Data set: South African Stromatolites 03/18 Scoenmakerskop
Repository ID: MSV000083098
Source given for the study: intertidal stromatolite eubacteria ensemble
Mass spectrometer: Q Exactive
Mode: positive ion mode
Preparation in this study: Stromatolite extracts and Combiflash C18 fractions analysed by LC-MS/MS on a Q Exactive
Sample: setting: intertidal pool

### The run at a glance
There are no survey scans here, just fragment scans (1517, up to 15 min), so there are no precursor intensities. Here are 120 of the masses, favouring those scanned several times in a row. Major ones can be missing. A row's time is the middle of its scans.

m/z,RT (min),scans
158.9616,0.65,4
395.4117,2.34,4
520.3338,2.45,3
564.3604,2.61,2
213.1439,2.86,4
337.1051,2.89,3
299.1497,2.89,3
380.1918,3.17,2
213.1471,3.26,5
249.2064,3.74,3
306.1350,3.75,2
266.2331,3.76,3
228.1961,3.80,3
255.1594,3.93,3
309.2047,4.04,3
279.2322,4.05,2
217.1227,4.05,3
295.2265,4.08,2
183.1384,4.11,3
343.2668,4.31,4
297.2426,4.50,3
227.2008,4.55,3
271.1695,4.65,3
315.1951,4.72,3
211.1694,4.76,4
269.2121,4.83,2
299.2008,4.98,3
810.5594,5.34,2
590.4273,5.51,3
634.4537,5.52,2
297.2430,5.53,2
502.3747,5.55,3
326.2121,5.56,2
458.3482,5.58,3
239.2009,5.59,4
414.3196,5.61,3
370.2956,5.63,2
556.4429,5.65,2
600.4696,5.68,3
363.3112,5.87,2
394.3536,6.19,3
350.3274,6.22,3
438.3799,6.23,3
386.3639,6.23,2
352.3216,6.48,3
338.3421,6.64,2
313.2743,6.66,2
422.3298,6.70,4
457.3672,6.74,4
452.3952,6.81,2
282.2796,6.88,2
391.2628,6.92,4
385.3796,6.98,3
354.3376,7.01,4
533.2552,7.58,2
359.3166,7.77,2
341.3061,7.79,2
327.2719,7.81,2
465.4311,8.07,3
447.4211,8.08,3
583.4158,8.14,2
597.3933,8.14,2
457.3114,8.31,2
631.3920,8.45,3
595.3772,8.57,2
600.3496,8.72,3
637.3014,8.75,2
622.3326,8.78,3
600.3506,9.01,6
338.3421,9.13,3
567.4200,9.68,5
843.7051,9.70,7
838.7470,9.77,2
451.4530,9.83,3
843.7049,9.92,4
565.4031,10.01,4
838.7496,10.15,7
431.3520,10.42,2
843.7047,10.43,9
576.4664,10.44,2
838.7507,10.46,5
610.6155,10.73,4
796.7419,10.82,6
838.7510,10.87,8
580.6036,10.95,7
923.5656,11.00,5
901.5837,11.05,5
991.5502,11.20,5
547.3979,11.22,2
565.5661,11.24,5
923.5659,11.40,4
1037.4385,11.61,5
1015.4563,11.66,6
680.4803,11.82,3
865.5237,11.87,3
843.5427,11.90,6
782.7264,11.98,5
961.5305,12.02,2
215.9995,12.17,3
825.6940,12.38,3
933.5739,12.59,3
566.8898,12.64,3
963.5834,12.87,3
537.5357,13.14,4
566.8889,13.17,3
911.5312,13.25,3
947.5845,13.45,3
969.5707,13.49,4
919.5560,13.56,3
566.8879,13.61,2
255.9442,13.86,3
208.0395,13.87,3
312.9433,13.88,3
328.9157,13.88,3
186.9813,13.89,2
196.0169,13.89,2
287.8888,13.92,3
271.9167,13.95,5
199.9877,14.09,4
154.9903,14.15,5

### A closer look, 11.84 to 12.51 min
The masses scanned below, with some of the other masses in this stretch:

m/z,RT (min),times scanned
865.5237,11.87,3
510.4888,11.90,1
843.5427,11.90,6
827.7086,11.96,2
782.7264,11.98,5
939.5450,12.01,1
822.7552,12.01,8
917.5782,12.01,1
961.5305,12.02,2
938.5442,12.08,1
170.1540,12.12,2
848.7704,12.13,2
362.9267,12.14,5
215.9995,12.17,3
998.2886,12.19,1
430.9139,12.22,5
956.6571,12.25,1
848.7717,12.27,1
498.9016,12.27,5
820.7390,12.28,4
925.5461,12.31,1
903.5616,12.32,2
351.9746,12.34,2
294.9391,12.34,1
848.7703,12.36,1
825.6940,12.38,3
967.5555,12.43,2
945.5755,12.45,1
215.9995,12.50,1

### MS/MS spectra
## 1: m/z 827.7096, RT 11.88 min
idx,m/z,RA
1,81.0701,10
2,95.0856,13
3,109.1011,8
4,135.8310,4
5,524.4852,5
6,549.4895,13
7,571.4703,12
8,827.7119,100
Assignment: Ion C51H96NaO6+, likely [M+Na]+ of C51H96O6; structure open. Estimated probability 0.72.
Annotated peaks: 81.0701: C6H9+; 95.0856: C7H11+; 109.1011: C8H13+; 549.4895: C35H65O4+; 571.4703: C35H64NaO4+; 827.7119: C51H96NaO6+ (precursor)

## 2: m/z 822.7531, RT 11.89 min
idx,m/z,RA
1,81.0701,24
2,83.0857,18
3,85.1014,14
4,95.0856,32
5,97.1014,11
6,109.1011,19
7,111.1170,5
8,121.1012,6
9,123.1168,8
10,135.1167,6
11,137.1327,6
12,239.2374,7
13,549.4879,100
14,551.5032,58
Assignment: Lipid: TG 48:1 (C51H96O6, [M+NH4]+).
Annotated peaks: 81.0701: C6H9+; 83.0857: C6H11+; 85.1014: C6H13+; 95.0856: C7H11+; 97.1014: C7H13+; 109.1011: C8H13+; 111.1170: C8H15+; 121.1012: C9H13+; 123.1168: C9H15+; 135.1167: C10H15+; 137.1327: C10H17+; 239.2374: C16H31O+; 549.4879: C35H65O4+; 551.5032: C35H67O4+

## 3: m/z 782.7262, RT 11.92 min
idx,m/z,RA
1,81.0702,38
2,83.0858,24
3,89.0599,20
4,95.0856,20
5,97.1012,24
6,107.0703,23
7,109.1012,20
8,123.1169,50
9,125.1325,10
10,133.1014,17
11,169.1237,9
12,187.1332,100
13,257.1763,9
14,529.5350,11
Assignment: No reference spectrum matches. No confident formula. Fragments with one fitting formula: 133.1014 C10H13+, 125.1325 C9H17+, 123.1169 C9H15+, 109.1012 C8H13+, 107.0703 C4H11O3+, 97.1012 C7H13+, 95.0856 C7H11+, 89.0599 C4H9O2+, 83.0858 C6H11+, 81.0702 C6H9+. Possible markers: 89.0599 (polyethylene glycol unit).

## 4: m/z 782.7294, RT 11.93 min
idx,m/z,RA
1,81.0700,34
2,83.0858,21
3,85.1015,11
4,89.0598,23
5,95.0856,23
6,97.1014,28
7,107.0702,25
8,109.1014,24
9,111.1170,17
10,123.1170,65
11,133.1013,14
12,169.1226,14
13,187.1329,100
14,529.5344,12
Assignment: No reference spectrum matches. No confident formula. Fragments with one fitting formula: 169.1226 C10H17O2+, 133.1013 C10H13+, 123.1170 C9H15+, 111.1170 C8H15+, 109.1014 C8H13+, 107.0702 C4H11O3+, 97.1014 C7H13+, 95.0856 C7H11+, 89.0598 C4H9O2+, 85.1015 C6H13+, 83.0858 C6H11+, 81.0700 C6H9+. Possible markers: 89.0598 (polyethylene glycol unit).

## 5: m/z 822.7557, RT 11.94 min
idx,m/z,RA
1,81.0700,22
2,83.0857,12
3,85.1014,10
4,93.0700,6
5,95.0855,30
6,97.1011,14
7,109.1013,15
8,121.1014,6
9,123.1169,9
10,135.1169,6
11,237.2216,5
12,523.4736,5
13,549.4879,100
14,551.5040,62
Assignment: [M+NH4]+ of TG 48:1, C51H96O6 (rule-based lipid annotation). Only the total of carbons and double bonds is known.
Annotated peaks: 81.0700: C6H9+; 83.0857: C6H11+; 85.1014: C6H13+; 93.0700: C7H9+; 95.0855: C7H11+; 97.1011: C7H13+; 109.1013: C8H13+; 121.1014: C9H13+; 123.1169: C9H15+; 135.1169: C10H15+; 237.2216: C16H29O+; 523.4736: C33H63O4+; 549.4879: C35H65O4+; 551.5040: C35H67O4+

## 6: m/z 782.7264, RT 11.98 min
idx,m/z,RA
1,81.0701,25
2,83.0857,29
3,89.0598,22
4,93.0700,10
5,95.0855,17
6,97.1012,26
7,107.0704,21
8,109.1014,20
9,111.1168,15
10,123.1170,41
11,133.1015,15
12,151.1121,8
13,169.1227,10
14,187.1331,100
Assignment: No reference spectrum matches. No confident formula. Fragments with one fitting formula: 169.1227 C10H17O2+, 151.1121 C10H15O+, 133.1015 C10H13+, 123.1170 C9H15+, 111.1168 C8H15+, 109.1014 C8H13+, 107.0704 C4H11O3+, 97.1012 C7H13+, 95.0855 C7H11+, 93.0700 C7H9+, 89.0598 C4H9O2+, 83.0857 C6H11+, 81.0701 C6H9+. Possible markers: 89.0598 (polyethylene glycol unit).

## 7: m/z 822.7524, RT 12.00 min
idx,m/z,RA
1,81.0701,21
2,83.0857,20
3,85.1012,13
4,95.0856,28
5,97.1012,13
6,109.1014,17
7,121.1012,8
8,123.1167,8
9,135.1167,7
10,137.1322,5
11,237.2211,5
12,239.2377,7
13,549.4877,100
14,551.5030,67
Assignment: Lipid: TG 48:1 (C51H96O6, [M+NH4]+).
Annotated peaks: 81.0701: C6H9+; 83.0857: C6H11+; 85.1012: C6H13+; 95.0856: C7H11+; 97.1012: C7H13+; 109.1014: C8H13+; 121.1012: C9H13+; 123.1167: C9H15+; 135.1167: C10H15+; 137.1322: C10H17+; 237.2211: C16H29O+; 239.2377: C16H31O+; 549.4877: C35H65O4+; 551.5030: C35H67O4+

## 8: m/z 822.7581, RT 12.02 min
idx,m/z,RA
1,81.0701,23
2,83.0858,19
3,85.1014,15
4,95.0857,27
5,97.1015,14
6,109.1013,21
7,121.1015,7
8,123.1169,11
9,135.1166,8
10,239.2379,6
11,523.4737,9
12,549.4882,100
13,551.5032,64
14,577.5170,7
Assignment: [M+NH4]+ of TG 48:1, C51H96O6 (rule-based lipid annotation).
Annotated peaks: 81.0701: C6H9+; 83.0858: C6H11+; 85.1014: C6H13+; 95.0857: C7H11+; 97.1015: C7H13+; 109.1013: C8H13+; 121.1015: C9H13+; 123.1169: C9H15+; 135.1166: C10H15+; 239.2379: C16H31O+; 523.4737: C33H63O4+; 549.4882: C35H65O4+; 551.5032: C35H67O4+

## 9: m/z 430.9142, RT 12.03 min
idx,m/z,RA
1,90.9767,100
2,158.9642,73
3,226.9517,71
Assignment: Likely salt cluster ion. Estimated probability 0.84.

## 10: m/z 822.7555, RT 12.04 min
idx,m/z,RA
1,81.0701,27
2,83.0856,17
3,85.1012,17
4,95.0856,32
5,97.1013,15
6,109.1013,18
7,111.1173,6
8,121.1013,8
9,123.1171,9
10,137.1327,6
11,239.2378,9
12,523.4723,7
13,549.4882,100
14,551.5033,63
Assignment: [M+NH4]+ of TG 48:1, C51H96O6 (rule-based lipid annotation). Sum composition; the individual chains are not resolved.
Annotated peaks: 81.0701: C6H9+; 83.0856: C6H11+; 85.1012: C6H13+; 95.0856: C7H11+; 97.1013: C7H13+; 109.1013: C8H13+; 111.1173: C8H15+; 121.1013: C9H13+; 123.1171: C9H15+; 137.1327: C10H17+; 239.2378: C16H31O+; 523.4723: C33H63O4+; 549.4882: C35H65O4+; 551.5033: C35H67O4+

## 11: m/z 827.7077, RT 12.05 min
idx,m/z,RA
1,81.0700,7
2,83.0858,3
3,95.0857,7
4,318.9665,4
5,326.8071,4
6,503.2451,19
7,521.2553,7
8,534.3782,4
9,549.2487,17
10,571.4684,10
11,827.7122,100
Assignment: Ion formula probably C51H96NaO6+. A better scan would help confirm this.

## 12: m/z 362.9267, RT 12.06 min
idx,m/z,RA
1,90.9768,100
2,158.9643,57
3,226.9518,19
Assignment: Likely salt cluster ion. Estimated probability 0.80.

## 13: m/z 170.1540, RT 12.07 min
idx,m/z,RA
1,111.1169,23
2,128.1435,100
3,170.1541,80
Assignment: Ion C10H20NO+, likely [M+H]+ of C10H19NO; structure open. Estimated probability 0.92.
Annotated peaks: 111.1169: C8H15+ (C2H5NO lost); 128.1435: C8H18N+ (C2H2O lost); 170.1541: C10H20NO+ (precursor)

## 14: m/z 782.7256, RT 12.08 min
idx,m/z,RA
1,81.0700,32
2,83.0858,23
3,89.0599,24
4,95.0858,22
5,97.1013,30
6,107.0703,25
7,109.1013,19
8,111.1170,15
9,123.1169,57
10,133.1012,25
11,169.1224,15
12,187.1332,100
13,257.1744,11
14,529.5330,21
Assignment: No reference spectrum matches. No confident formula. Fragments with one fitting formula: 133.1012 C10H13+, 123.1169 C9H15+, 111.1170 C8H15+, 109.1013 C8H13+, 107.0703 C4H11O3+, 97.1013 C7H13+, 95.0858 C7H11+, 89.0599 C4H9O2+, 83.0858 C6H11+, 81.0700 C6H9+. Possible markers: 89.0599 (polyethylene glycol unit).

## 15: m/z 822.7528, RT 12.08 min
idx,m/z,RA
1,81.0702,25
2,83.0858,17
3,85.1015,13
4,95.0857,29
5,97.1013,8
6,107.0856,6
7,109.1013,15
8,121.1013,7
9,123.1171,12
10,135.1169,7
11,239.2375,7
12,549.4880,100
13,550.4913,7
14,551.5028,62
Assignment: triacylglycerol; TG 48:1; C51H96O6; [M+NH4]+.
Annotated peaks: 81.0702: C6H9+; 83.0858: C6H11+; 85.1015: C6H13+; 95.0857: C7H11+; 97.1013: C7H13+; 107.0856: C8H11+; 109.1013: C8H13+; 121.1013: C9H13+; 123.1171: C9H15+; 135.1169: C10H15+; 239.2375: C16H31O+; 549.4880: C35H65O4+; 551.5028: C35H67O4+

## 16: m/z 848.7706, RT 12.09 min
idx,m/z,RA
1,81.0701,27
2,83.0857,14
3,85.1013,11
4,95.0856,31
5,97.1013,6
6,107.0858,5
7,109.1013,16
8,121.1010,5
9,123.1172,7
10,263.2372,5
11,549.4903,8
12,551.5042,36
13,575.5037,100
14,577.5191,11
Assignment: Level 3: TG 50:2 | C53H98O6 | [M+NH4]+.
Annotated peaks: 81.0701: C6H9+; 83.0857: C6H11+; 85.1013: C6H13+; 95.0856: C7H11+; 97.1013: C7H13+; 107.0858: C8H11+; 109.1013: C8H13+; 121.1010: C9H13+; 123.1172: C9H15+; 263.2372: C18H31O+; 549.4903: C35H65O4+; 551.5042: C35H67O4+; 575.5037: C37H67O4+; 577.5191: C37H69O4+

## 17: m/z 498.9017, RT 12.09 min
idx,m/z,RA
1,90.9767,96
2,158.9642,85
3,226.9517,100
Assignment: Likely salt cluster ion. Estimated probability 0.96.

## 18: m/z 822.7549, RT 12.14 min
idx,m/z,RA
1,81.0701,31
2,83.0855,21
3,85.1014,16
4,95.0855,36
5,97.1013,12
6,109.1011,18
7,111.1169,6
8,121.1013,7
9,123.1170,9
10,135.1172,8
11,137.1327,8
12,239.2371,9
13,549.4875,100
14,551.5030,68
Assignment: Lipid: TG 48:1 (C51H96O6, [M+NH4]+).
Annotated peaks: 81.0701: C6H9+; 83.0855: C6H11+; 85.1014: C6H13+; 95.0855: C7H11+; 97.1013: C7H13+; 109.1011: C8H13+; 111.1169: C8H15+; 121.1013: C9H13+; 123.1170: C9H15+; 135.1172: C10H15+; 137.1327: C10H17+; 239.2371: C16H31O+; 549.4875: C35H65O4+; 551.5030: C35H67O4+

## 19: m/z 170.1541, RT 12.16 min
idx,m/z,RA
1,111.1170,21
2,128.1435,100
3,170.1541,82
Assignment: Ion C10H20NO+, likely [M+H]+ of C10H19NO; structure open. Estimated probability 0.92.
Annotated peaks: 111.1170: C8H15+ (C2H5NO lost); 128.1435: C8H18N+ (C2H2O lost); 170.1541: C10H20NO+ (precursor)

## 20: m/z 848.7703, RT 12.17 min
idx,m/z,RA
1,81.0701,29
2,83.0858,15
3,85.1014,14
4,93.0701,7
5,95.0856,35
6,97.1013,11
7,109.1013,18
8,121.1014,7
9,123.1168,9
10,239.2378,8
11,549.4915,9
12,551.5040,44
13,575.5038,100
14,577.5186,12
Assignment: Level 3: TG 50:2 | C53H98O6 | [M+NH4]+.
Annotated peaks: 81.0701: C6H9+; 83.0858: C6H11+; 85.1014: C6H13+; 93.0701: C7H9+; 95.0856: C7H11+; 97.1013: C7H13+; 109.1013: C8H13+; 121.1014: C9H13+; 123.1168: C9H15+; 239.2378: C16H31O+; 551.5040: C35H67O4+; 575.5038: C37H67O4+; 577.5186: C37H69O4+

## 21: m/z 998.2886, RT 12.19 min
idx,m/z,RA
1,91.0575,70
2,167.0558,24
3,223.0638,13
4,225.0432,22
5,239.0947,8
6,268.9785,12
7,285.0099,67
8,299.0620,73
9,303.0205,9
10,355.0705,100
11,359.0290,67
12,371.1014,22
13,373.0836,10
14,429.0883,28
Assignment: Likely siloxane background ion. Estimated probability 0.95.

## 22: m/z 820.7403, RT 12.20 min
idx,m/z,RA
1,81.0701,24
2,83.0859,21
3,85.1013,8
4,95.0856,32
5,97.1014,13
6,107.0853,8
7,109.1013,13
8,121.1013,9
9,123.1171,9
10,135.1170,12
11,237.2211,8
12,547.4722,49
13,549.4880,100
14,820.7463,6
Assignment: [M+NH4]+ of TG 48:2, C51H94O6 (rule-based lipid annotation).
Annotated peaks: 81.0701: C6H9+; 83.0859: C6H11+; 85.1013: C6H13+; 95.0856: C7H11+; 97.1014: C7H13+; 107.0853: C8H11+; 109.1013: C8H13+; 121.1013: C9H13+; 123.1171: C9H15+; 135.1170: C10H15+; 237.2211: C16H29O+; 547.4722: C35H63O4+; 549.4880: C35H65O4+; 820.7463: C51H98NO6+ (precursor)

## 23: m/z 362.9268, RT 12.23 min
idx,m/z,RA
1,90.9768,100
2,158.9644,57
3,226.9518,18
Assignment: Likely salt cluster ion. Estimated probability 0.80.

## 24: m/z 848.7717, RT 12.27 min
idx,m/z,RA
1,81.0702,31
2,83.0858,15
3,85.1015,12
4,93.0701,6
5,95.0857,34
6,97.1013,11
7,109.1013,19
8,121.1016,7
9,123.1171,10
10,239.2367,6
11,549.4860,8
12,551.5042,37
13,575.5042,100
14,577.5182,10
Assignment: Lipid: TG 50:2 (C53H98O6, [M+NH4]+).
Annotated peaks: 81.0702: C6H9+; 83.0858: C6H11+; 85.1015: C6H13+; 93.0701: C7H9+; 95.0857: C7H11+; 97.1013: C7H13+; 109.1013: C8H13+; 121.1016: C9H13+; 123.1171: C9H15+; 239.2367: C16H31O+; 549.4860: C35H65O4+; 551.5042: C35H67O4+; 575.5042: C37H67O4+; 577.5182: C37H69O4+

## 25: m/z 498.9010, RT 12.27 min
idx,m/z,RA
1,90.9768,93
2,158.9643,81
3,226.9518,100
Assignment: Likely salt cluster ion. Estimated probability 0.96.

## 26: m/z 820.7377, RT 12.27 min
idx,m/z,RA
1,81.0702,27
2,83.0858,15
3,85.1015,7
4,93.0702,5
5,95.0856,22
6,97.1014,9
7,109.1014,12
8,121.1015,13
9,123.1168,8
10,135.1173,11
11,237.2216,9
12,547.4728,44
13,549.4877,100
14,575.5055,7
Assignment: Level 3: TG 48:2 | C51H94O6 | [M+NH4]+. Sum composition; the individual chains are not resolved.
Annotated peaks: 81.0702: C6H9+; 83.0858: C6H11+; 85.1015: C6H13+; 93.0702: C7H9+; 95.0856: C7H11+; 97.1014: C7H13+; 109.1014: C8H13+; 121.1015: C9H13+; 123.1168: C9H15+; 135.1173: C10H15+; 237.2216: C16H29O+; 547.4728: C35H63O4+; 549.4877: C35H65O4+; 575.5055: C37H67O4+

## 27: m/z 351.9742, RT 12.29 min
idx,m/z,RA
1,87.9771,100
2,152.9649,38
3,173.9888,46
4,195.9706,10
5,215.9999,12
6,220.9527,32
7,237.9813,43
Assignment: Likely inorganic or metal-containing ion. Estimated probability 0.80.

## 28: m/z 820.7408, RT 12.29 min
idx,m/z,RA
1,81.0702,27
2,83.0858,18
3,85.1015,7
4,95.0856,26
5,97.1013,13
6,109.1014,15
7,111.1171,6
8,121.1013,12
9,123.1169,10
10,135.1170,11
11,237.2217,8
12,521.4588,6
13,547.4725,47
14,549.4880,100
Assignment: [M+NH4]+ of TG 48:2, C51H94O6 (rule-based lipid annotation).
Annotated peaks: 81.0702: C6H9+; 83.0858: C6H11+; 85.1015: C6H13+; 95.0856: C7H11+; 97.1013: C7H13+; 109.1014: C8H13+; 111.1171: C8H15+; 121.1013: C9H13+; 123.1169: C9H15+; 135.1170: C10H15+; 237.2217: C16H29O+; 521.4588: C33H61O4+; 547.4725: C35H63O4+; 549.4880: C35H65O4+

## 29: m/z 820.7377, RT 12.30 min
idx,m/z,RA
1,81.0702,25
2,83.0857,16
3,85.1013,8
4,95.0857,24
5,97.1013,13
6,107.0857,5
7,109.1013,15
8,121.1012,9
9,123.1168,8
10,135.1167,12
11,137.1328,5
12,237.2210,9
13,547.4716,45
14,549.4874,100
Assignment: [M+NH4]+ of TG 48:2, C51H94O6 (rule-based lipid annotation).
Annotated peaks: 81.0702: C6H9+; 83.0857: C6H11+; 85.1013: C6H13+; 95.0857: C7H11+; 97.1013: C7H13+; 107.0857: C8H11+; 109.1013: C8H13+; 121.1012: C9H13+; 123.1168: C9H15+; 135.1167: C10H15+; 137.1328: C10H17+; 237.2210: C16H29O+; 547.4716: C35H63O4+; 549.4874: C35H65O4+

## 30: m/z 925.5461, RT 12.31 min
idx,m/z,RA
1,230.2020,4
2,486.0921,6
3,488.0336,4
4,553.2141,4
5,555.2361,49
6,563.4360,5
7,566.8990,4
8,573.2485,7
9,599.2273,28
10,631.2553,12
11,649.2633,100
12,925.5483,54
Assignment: Ion formula probably C55H74N4NaO7+. Another ion of the same compound would help confirm this. Estimated probability 0.71.
Annotated peaks: 599.2273: C34H32N4NaO5+; 649.2633: C35H38N4NaO7+; 925.5483: C55H74N4NaO7+ (precursor)

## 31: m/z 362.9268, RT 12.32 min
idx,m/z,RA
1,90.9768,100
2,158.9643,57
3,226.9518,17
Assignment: Likely salt cluster ion. Estimated probability 0.94.

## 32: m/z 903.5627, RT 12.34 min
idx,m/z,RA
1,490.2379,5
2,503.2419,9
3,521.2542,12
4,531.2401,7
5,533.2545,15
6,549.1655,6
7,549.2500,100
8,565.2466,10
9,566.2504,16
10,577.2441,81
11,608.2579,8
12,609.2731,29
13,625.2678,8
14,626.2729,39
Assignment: Ion C55H75N4O7+, likely [M+H]+ of C55H74N4O7; structure open. Estimated probability 0.71.
Annotated peaks: 490.2379: C33H32NO3+; 549.1655: C32H25N2O7+; 549.2500: C33H33N4O4+; 565.2466: C33H33N4O5+; 577.2441: C34H33N4O5+; 609.2731: C35H37N4O6+; 625.2678: C35H37N4O7+; 626.2729: C35H38N4O7+•

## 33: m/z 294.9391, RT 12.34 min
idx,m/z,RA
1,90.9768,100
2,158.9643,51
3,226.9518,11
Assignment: Likely salt cluster ion. Estimated probability 0.80.

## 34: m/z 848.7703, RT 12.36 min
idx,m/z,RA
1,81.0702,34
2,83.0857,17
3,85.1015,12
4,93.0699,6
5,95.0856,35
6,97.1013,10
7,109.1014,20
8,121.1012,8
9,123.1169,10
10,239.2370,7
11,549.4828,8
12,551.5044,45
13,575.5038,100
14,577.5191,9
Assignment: triacylglycerol; TG 50:2; C53H98O6; [M+NH4]+. Only the total of carbons and double bonds is known.
Annotated peaks: 81.0702: C6H9+; 83.0857: C6H11+; 85.1015: C6H13+; 93.0699: C7H9+; 95.0856: C7H11+; 97.1013: C7H13+; 109.1014: C8H13+; 121.1012: C9H13+; 123.1169: C9H15+; 239.2370: C16H31O+; 551.5044: C35H67O4+; 575.5038: C37H67O4+; 577.5191: C37H69O4+

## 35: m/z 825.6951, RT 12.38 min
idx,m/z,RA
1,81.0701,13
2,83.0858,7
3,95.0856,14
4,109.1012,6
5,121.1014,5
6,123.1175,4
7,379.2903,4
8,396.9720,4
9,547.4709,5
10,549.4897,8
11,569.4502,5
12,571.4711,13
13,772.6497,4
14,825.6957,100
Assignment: Ion formula probably C51H94NaO6+.
Annotated peaks: 81.0701: C6H9+; 83.0858: C6H11+; 95.0856: C7H11+; 109.1012: C8H13+; 121.1014: C9H13+; 123.1175: C9H15+; 549.4897: C35H65O4+; 825.6957: C51H94NaO6+ (precursor)

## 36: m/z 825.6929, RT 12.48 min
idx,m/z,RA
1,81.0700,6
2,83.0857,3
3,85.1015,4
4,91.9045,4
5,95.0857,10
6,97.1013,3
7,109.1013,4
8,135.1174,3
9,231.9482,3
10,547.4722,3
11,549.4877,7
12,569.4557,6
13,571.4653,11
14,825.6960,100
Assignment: Ion formula C51H94NaO6+; adduct and structure open. Estimated probability 0.92. Likely class: Glycerolipids. Another ion of the same compound would help confirm this.
Annotated peaks: 81.0700: C6H9+; 83.0857: C6H11+; 85.1015: C6H13+; 95.0857: C7H11+; 97.1013: C7H13+; 109.1013: C8H13+; 135.1174: C10H15+; 569.4557: C35H62NaO4+; 825.6960: C51H94NaO6+ (precursor)

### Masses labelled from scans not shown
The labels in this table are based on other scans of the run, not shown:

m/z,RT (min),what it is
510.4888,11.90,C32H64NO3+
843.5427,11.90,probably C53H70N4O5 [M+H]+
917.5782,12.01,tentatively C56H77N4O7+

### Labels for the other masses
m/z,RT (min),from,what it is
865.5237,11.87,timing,probably [M+Na]+ of the molecule that gives 843.5427 (C53H70N4O5)
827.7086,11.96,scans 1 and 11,probably C51H96O6 [M+Na]+
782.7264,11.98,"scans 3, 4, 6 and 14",unlabelled
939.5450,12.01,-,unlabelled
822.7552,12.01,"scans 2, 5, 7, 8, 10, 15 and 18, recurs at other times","TG 48:1, C51H96O6 [M+NH4]+ (perhaps background, or a peak's tail)"
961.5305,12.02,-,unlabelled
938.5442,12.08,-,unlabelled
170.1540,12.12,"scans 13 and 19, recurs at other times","probably C10H19NO [M+H]+ (perhaps background, or a peak's tail)"
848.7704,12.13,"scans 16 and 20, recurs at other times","TG 50:2, C53H98O6 [M+NH4]+ (perhaps background, or a peak's tail)"
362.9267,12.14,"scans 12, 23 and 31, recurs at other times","probably a salt cluster ion (perhaps background, or a peak's tail)"
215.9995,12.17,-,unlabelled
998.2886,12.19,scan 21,probably a siloxane background ion
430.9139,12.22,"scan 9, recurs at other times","probably a salt cluster ion (perhaps background, or a peak's tail)"
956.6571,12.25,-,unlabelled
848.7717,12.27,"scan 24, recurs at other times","TG 50:2, C53H98O6 [M+NH4]+ (perhaps background, or a peak's tail)"
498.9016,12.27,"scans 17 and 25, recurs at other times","probably a salt cluster ion (perhaps background, or a peak's tail)"
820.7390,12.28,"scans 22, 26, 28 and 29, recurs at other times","TG 48:2, C51H94O6 [M+NH4]+ (perhaps background, or a peak's tail)"
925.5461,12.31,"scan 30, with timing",probably [M+Na]+ of the molecule that gives 903.5616 (C55H74N4O7)
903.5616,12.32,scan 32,probably C55H74N4O7 [M+H]+
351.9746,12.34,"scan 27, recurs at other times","probably an inorganic or metal-containing ion (perhaps background, or a peak's tail)"
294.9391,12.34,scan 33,probably a salt cluster ion
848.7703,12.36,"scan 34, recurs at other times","TG 50:2, C53H98O6 [M+NH4]+ (perhaps background, or a peak's tail)"
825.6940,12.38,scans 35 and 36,tentatively C51H94NaO6+
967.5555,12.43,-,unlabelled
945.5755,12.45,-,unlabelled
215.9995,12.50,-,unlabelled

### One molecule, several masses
- At 11.90 min, 2 masses probably come from one molecule, C53H70N4O5: 843.5427 [M+H]+ and 865.5237 [M+Na]+.
- At 12.32 min, 2 masses probably come from one molecule, C55H74N4O7: 903.5616 [M+H]+ and 925.5461 [M+Na]+.